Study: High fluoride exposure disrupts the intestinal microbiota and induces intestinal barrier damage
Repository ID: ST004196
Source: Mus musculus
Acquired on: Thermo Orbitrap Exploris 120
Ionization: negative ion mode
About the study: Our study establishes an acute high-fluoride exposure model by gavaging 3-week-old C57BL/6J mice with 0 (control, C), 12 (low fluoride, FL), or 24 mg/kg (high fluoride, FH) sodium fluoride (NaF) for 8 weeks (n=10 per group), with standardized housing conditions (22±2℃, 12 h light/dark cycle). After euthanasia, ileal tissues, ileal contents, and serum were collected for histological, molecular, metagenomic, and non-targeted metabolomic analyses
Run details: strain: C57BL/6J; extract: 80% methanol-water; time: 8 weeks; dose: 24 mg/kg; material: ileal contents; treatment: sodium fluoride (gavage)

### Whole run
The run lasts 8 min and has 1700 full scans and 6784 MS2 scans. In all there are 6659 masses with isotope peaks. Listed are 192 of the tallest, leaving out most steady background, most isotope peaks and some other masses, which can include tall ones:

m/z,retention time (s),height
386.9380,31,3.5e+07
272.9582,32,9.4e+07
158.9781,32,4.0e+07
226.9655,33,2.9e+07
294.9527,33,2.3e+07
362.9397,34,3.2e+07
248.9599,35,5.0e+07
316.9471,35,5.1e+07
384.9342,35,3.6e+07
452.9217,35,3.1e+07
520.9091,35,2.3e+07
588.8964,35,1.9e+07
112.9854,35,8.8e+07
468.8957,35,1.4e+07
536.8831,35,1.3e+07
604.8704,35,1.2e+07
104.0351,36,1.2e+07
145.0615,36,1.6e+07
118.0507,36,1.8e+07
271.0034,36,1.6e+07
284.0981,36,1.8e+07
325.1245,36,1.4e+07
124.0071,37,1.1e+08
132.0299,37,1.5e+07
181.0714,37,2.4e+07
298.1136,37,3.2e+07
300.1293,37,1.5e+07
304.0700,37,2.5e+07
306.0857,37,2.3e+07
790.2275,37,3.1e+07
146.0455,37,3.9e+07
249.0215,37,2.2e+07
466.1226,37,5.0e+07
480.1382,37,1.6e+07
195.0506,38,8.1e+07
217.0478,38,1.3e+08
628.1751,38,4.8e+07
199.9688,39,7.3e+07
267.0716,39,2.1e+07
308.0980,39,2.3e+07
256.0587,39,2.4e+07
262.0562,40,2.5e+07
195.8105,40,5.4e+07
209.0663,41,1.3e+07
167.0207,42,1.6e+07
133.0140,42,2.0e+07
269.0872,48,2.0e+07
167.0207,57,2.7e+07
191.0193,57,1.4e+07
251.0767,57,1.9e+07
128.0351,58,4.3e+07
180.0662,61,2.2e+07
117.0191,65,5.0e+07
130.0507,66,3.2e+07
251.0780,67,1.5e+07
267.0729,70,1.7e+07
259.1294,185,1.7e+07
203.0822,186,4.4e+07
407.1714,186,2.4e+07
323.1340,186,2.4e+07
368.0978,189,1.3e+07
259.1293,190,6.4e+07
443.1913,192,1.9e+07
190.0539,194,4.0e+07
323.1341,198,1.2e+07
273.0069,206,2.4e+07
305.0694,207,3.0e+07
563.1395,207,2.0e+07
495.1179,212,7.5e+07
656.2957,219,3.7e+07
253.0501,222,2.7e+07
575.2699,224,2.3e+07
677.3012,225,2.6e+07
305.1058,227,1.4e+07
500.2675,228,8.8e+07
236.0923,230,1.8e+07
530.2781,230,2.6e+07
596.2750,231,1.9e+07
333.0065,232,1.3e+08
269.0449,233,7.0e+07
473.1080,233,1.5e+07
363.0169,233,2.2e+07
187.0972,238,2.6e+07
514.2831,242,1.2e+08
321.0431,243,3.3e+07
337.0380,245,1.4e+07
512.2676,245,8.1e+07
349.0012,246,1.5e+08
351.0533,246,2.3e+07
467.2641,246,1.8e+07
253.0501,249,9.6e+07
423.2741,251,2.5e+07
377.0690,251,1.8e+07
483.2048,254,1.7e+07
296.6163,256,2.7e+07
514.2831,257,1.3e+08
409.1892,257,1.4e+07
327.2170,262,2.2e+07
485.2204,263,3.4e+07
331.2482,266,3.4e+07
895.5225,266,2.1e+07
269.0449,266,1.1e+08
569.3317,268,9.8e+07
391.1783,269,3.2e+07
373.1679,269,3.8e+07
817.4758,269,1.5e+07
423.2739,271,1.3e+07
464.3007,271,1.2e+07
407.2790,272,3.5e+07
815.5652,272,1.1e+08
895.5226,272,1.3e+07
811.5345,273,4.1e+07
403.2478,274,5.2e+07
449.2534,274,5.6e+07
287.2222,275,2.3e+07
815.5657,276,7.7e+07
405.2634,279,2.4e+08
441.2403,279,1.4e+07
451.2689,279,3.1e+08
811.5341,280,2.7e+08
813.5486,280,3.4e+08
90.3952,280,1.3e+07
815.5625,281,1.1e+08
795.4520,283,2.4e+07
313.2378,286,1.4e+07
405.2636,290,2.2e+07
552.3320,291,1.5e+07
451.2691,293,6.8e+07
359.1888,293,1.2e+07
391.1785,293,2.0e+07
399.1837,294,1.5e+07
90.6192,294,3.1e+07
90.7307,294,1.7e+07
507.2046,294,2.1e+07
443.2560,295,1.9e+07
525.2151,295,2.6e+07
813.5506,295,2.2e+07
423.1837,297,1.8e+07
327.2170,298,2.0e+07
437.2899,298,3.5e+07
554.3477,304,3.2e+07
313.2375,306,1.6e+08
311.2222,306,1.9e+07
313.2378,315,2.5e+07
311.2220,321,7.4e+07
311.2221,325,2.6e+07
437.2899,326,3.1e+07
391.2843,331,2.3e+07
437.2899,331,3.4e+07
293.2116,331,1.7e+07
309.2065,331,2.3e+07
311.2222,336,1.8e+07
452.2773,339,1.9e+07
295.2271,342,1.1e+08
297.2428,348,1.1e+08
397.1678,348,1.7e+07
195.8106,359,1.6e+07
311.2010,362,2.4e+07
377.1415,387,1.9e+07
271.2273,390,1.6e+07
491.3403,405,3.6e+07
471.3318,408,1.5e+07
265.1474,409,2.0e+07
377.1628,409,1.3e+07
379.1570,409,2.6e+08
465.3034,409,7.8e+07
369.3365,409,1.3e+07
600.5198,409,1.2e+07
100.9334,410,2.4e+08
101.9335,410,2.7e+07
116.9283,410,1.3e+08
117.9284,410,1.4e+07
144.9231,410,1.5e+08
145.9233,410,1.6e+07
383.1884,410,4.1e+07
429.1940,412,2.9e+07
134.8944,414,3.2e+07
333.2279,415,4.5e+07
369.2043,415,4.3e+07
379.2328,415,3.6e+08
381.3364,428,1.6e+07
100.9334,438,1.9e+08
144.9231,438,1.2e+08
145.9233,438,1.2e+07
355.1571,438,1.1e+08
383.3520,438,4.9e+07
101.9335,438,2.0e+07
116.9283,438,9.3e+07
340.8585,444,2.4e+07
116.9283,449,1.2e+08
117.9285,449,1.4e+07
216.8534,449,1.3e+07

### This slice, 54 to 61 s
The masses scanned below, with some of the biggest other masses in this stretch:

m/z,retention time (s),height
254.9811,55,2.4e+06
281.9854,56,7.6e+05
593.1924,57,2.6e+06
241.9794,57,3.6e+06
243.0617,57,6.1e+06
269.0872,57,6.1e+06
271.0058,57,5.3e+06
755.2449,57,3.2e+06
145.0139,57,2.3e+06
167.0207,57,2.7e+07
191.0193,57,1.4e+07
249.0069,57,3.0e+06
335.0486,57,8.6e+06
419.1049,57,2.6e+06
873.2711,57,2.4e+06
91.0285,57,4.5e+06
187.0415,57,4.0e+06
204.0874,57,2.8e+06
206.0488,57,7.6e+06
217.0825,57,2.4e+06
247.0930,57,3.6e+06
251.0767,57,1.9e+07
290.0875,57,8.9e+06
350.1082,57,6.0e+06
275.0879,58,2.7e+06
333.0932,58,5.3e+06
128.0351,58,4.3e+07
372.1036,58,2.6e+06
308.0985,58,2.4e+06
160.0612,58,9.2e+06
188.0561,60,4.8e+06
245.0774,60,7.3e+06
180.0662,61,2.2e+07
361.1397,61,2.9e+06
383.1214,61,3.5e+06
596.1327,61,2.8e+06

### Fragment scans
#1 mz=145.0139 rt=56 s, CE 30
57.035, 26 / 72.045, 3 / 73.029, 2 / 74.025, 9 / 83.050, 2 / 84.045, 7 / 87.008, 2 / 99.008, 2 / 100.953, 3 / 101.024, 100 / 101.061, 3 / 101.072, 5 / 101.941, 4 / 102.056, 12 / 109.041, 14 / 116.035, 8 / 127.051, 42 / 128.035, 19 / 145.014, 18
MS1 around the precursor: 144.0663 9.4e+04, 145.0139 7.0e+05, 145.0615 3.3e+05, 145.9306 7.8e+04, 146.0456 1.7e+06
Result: Ion formula C5H5O5-; adduct and structure open. Confidence 1.00.
Annotated peaks:
- 57.035 C3H5O-
- 101.024 C4H5O3-
- 145.014 C5H5O5- precursor

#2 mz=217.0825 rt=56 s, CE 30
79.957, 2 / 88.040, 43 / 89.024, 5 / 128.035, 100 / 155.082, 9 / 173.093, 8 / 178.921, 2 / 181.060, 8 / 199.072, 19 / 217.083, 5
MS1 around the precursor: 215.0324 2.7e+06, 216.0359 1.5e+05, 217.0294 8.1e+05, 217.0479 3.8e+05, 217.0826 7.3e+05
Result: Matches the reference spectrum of Gamma-Glutamylalanine. Formula C8H14N2O5, ion [M-H]-, structure CC(NC(=O)CCC(N)C(=O)O)C(=O)O. No standard was run, so an isomer is possible. (Organic acids and derivatives > Carboxylic acids and derivatives).
Annotated peaks:
- 88.040 C3H6NO2-
- 128.035 C5H6NO3-
- 155.082 C7H11N2O2-
- 199.072 C8H11N2O4-
- 217.083 C8H13N2O5- precursor

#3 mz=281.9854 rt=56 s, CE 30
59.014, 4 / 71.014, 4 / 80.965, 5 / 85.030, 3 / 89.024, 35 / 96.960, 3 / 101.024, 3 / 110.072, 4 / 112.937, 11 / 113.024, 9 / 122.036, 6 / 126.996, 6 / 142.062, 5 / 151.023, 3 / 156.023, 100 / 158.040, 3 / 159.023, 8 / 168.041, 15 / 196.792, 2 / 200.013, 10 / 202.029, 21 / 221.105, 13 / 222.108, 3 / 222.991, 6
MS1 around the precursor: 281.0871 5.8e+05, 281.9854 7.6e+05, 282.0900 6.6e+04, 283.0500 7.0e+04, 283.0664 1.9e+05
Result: Ion formula probably C6H8N3O6S2-. Confidence 0.51.
Annotated peaks:
- 59.014 C2H3O2-
- 80.965 HO3S-
- 89.024 C3H5O3-
- 110.072 C5H8N3-
- 112.937 HO3S2-
- 113.024 C5H5O3-
- 122.036 C5H4N3O-
- 126.996 C4H3N2OS-
- 142.062 C5H8N3O2-
- 156.023 C5H6N3OS-
- 159.023 C5H7N2O2S-
- 168.041 C6H6N3O3-
- 200.013 C6H6N3O3S-
- 202.029 C6H8N3O3S-

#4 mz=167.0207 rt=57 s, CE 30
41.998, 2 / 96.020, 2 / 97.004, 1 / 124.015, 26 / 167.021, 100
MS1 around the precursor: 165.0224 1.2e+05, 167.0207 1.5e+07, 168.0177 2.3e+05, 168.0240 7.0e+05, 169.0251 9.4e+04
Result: Ion formula C5H3N4O3-; adduct and structure open. Confidence 1.00. Class: Imidazopyrimidines.
Annotated peaks:
- 41.998 CNO-
- 96.020 C3H2N3O-
- 124.015 C4H2N3O2-
- 167.021 C5H3N4O3- precursor

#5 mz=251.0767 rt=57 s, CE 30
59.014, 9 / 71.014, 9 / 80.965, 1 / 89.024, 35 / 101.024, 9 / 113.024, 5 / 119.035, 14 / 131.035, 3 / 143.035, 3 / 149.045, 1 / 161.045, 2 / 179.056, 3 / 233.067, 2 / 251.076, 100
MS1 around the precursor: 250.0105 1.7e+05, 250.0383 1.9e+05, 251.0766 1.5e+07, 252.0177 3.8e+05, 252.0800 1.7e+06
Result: Ion C9H15O8-, likely [M-H]- of C9H16O8; structure open. Confidence 0.92.
Annotated peaks:
- 59.014 C2H3O2-
- 71.014 C3H3O2-
- 89.024 C3H5O3-
- 101.024 C4H5O3-
- 113.024 C5H5O3-
- 119.035 C4H7O4-
- 131.035 C5H7O4-
- 143.035 C6H7O4-
- 161.045 C6H9O5-
- 179.056 C6H11O6-
- 233.067 C9H13O7-
- 251.076 C9H15O8- precursor

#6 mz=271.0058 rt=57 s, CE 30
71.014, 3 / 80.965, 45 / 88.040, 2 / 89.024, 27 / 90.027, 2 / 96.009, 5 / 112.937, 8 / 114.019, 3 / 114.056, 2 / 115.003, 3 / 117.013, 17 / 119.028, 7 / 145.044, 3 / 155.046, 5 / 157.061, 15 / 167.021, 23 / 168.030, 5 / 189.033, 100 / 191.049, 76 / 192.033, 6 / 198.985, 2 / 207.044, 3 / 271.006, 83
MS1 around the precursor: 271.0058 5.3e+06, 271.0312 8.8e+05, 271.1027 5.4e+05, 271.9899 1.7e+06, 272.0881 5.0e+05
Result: Ion C6H11N2O6S2-, likely [M-H]- of C6H12N2O6S2; structure open. Confidence 0.96.
Annotated peaks:
- 80.965 HO3S-
- 89.024 C3H5O3-
- 96.009 C4H2NO2-
- 112.937 HO3S2-
- 117.013 C3H5N2OS-
- 119.028 C3H7N2OS-
- 155.046 C6H7N2O3-
- 157.061 C6H9N2O3-
- 167.021 C5H11O2S2-
- 189.033 C6H9N2O3S-
- 191.049 C6H11N2O3S-
- 192.033 C6H10NO4S-
- 271.006 C6H11N2O6S2- precursor

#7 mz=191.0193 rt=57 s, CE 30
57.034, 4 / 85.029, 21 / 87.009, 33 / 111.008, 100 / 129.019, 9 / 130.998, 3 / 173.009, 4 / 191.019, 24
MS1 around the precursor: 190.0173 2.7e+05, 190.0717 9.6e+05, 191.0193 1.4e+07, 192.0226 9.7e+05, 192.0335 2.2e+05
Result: Level 2: Citric acid | C6H8O7 | [M-H]- | O=C(O)CC(O)(CC(=O)O)C(=O)O No standard was run, so an isomer is possible. (Organic acids and derivatives > Carboxylic acids and derivatives).
Annotated peaks:
- 57.034 C3H5O-
- 85.029 C4H5O2-
- 87.009 C3H3O3-
- 111.008 C5H3O3-
- 129.019 C5H5O4-
- 130.998 C4H3O5- (piece *C(O)(CC(=O)O)C(=O)O)
- 173.009 C6H5O6-
- 191.019 C6H7O7- precursor

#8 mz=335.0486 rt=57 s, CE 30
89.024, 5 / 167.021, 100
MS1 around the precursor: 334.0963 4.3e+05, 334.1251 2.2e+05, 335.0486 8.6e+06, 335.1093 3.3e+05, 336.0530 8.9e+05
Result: Ion formula C10H7N8O6-; adduct and structure open. Another ion of the same compound would help confirm this. Confidence 0.97.
Annotated peaks:
- 167.021 C5H3N4O3-

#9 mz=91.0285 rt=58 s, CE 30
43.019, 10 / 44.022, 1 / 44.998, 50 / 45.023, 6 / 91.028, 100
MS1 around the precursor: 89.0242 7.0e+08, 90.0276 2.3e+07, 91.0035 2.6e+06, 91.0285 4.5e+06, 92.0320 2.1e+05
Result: Neutral losses: CH2O2 to 45.023. By mass alone: 43.019 C2H3O-.

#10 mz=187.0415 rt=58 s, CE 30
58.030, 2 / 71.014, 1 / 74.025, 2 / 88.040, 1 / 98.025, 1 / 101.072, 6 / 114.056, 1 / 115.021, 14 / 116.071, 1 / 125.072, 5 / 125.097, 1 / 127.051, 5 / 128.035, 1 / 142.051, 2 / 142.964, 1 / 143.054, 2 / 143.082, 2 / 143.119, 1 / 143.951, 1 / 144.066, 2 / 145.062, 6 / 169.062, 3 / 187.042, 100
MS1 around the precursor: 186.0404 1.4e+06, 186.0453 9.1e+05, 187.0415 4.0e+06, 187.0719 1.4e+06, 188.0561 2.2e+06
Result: By mass alone: 127.051 C5H7N2O2-, 125.072 C6H9N2O-, 71.014 C3H3O2-.

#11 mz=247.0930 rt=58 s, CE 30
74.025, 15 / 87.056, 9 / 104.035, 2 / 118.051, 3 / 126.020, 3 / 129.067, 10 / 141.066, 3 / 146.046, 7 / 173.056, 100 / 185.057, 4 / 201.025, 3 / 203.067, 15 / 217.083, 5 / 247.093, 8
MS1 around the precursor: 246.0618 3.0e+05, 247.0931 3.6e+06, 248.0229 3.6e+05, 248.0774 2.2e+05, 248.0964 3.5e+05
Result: Ion formula C9H15N2O6-; adduct and structure open. Confidence 1.00. Class: Carboxylic acids and derivatives.
Annotated peaks:
- 74.025 C2H4NO2-
- 87.056 C3H7N2O-
- 129.067 C5H9N2O2-
- 146.046 C5H8NO4-
- 173.056 C6H9N2O4-
- 203.067 C7H11N2O5-
- 217.083 C8H13N2O5-
- 247.093 C9H15N2O6- precursor

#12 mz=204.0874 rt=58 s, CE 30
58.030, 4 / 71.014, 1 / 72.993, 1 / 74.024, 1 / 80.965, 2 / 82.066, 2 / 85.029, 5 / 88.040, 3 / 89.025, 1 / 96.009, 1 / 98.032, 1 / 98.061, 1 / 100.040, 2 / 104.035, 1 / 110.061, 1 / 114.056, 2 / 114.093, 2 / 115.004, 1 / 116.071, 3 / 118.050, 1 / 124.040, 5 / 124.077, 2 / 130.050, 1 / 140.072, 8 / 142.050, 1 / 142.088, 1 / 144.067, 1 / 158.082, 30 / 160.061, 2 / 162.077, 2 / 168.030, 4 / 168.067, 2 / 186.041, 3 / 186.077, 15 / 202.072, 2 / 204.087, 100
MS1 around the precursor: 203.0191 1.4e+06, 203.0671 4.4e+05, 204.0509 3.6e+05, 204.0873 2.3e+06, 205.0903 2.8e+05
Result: Ion formula probably C8H14NO5-. Confidence 0.81.
Annotated peaks:
- 58.030 C2H4NO-
- 82.066 C5H8N-
- 85.029 C4H5O2-
- 88.040 C3H6NO2-
- 100.040 C4H6NO2-
- 110.061 C6H8NO-
- 114.056 C5H8NO2-
- 114.093 C6H12NO-
- 116.071 C5H10NO2-
- 118.050 C4H8NO3-
- 124.040 C6H6NO2-
- 124.077 C7H10NO-
- 140.072 C7H10NO2-
- 158.082 C7H12NO3-
- 160.061 C6H10NO4-
- 162.077 C6H12NO4-
- 168.067 C8H10NO3-
- 186.077 C8H12NO4-
- 204.087 C8H14NO5- precursor

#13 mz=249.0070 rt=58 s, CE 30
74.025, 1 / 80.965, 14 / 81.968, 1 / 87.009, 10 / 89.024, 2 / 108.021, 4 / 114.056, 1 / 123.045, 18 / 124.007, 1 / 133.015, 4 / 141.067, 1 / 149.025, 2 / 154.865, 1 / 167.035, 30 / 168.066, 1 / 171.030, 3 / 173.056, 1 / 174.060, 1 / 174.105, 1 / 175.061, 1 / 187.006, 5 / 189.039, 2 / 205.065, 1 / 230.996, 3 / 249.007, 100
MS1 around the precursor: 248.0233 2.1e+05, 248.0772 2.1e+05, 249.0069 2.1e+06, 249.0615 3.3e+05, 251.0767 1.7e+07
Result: Ion formula C8H9O7S-; adduct and structure open. Confidence 1.00.
Annotated peaks:
- 80.965 HO3S-
- 87.009 C3H3O3-
- 89.024 C3H5O3-
- 108.021 C6H4O2-•
- 123.045 C7H7O2-
- 133.015 C4H5O5-
- 149.025 C8H5O3-
- 167.035 C8H7O4-
- 171.030 C7H7O5-
- 187.006 C7H7O4S-
- 189.039 C7H9O6-
- 230.996 C8H7O6S-
- 249.007 C8H9O7S- precursor

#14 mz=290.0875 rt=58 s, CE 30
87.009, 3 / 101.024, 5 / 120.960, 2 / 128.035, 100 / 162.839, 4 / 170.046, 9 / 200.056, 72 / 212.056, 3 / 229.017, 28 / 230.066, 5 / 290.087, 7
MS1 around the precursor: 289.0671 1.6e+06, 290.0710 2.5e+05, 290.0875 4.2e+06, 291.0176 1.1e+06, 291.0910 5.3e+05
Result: Ion C11H16NO8-, likely [M-H]- of C11H17NO8; structure open. Confidence 0.93. Class: Carboxylic acids and derivatives.
Ranked candidates for C11H17NO8 [M-H]-:
- O=C(O)C1CCC(=O)N1CC1(O)OCC(O)C(O)C1O: 0.10
- N-Fructosyl pyroglutamate, O=C(O)C1CCC(=O)N1CC1(O)OC(CO)C(O)C1O: 0.07
- O=C(CN1C(=O)CCC1C(=O)O)C(O)C(O)C(O)CO: 0.05
- other: 0.78
Annotated peaks:
- 101.024 C4H5O3-
- 128.035 C5H6NO3-
- 170.046 C7H8NO4-
- 200.056 C8H10NO5-
- 230.066 C9H12NO6-
- 290.087 C11H16NO8- precursor

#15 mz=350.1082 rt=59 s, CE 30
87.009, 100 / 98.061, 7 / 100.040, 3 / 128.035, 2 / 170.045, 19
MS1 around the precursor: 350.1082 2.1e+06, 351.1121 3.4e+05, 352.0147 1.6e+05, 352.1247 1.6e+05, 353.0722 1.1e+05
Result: Ion C13H20NO10-, likely [M-H]- of C13H21NO10; structure open. Confidence 0.96. Class: Organooxygen compounds.
Ranked candidates for C13H21NO10 [M-H]-:
- N-Acetyl-9-O-acetylneuraminic acid, CC(=O)NC1C(O)CC(O)(C(=O)O)OC1C(O)C(O)COC(C)=O: 0.47
- 7-O-Acetyl-N-acetylneuraminic acid, CC(=O)NC1C(O)CC(O)(C(=O)O)OC1C(OC(C)=O)C(O)CO: 0.10
- CC(=O)NC(C(O)CC(=O)C(=O)O)C(O)C(O)C(O)COC(C)=O: 0.05
- CC(=O)NC1C(O)CC(O)(C(=O)O)OC1C(O)C(CO)OC(C)=O: 0.04
- CC(=O)NC1C(OC(C)=O)CC(O)(C(=O)O)OC1C(O)C(O)CO: 0.03
- other: 0.31
Annotated peaks:
- 87.009 C3H3O3-
- 98.061 C5H8NO-
- 170.045 C7H8NO4-

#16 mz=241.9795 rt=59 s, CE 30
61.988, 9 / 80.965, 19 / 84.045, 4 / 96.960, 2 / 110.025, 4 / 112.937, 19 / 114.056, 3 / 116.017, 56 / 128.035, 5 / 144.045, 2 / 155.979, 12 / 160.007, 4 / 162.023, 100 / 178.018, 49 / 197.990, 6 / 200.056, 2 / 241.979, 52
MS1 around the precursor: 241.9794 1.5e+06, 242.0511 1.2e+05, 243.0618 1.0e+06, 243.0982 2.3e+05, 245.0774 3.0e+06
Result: Ion C5H8NO6S2-, likely [M-H]- of C5H9NO6S2; structure open. Confidence 0.99. Class: Carboxylic acids and derivatives.
Ranked candidates for C5H9NO6S2 [M-H]-:
- CC(=O)NC(CSS(=O)(=O)O)C(=O)O (in silico): 0.22
- other: 0.78
Annotated peaks:
- 80.965 HO3S-
- 84.045 C4H6NO-
- 110.025 C5H4NO2-
- 112.937 HO3S2-
- 116.017 C4H6NOS-
- 128.035 C5H6NO3-
- 155.979 C2H6NO3S2-
- 160.007 C5H6NO3S-
- 162.023 C5H8NO3S-
- 178.018 C5H8NO4S-
- 197.990 C4H8NO4S2-
- 241.979 C5H8NO6S2- precursor

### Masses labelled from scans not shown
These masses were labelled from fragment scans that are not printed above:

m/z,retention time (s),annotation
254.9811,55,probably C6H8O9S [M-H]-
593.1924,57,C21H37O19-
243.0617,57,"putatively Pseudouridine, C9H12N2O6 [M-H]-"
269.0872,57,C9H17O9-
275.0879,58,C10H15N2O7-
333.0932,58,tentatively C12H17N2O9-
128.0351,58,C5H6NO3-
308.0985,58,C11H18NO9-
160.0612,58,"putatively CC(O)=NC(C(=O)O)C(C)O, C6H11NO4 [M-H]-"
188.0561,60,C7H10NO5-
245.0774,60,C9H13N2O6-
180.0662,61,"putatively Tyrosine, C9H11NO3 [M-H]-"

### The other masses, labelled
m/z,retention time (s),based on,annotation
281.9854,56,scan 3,tentatively C6H8N3O6S2-
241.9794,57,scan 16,probably C5H9NO6S2 [M-H]-
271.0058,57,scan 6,probably C6H12N2O6S2 [M-H]-
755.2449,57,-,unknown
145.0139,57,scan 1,C5H5O5-
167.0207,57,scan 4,C5H3N4O3-
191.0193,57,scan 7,"putatively Citric acid, C6H8O7 [M-H]-"
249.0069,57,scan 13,C8H9O7S-
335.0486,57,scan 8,probably C10H7N8O6-
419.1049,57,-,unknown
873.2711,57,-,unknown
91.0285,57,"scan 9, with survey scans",probably an isotope peak of 89.0242
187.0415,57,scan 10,unknown
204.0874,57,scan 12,tentatively C8H14NO5-
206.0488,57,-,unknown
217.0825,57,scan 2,"putatively Gamma-Glutamylalanine, C8H14N2O5 [M-H]-"
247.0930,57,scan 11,C9H15N2O6-
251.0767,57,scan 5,probably C9H16O8 [M-H]-
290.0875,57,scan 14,probably C11H17NO8 [M-H]-
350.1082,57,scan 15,probably C13H21NO10 [M-H]-
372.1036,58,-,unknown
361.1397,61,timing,probably [2M-H]- of the molecule that gives 180.0662 (putatively Tyrosine)
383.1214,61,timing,probably [2M+Na-2H]- of the molecule that gives 180.0662 (putatively Tyrosine)
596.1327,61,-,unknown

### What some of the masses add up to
- At 61 s, 3 masses probably come from one molecule, putatively Tyrosine (C9H11NO3): 180.0662 [M-H]-, 361.1397 [2M-H]- and 383.1214 [2M+Na-2H]-.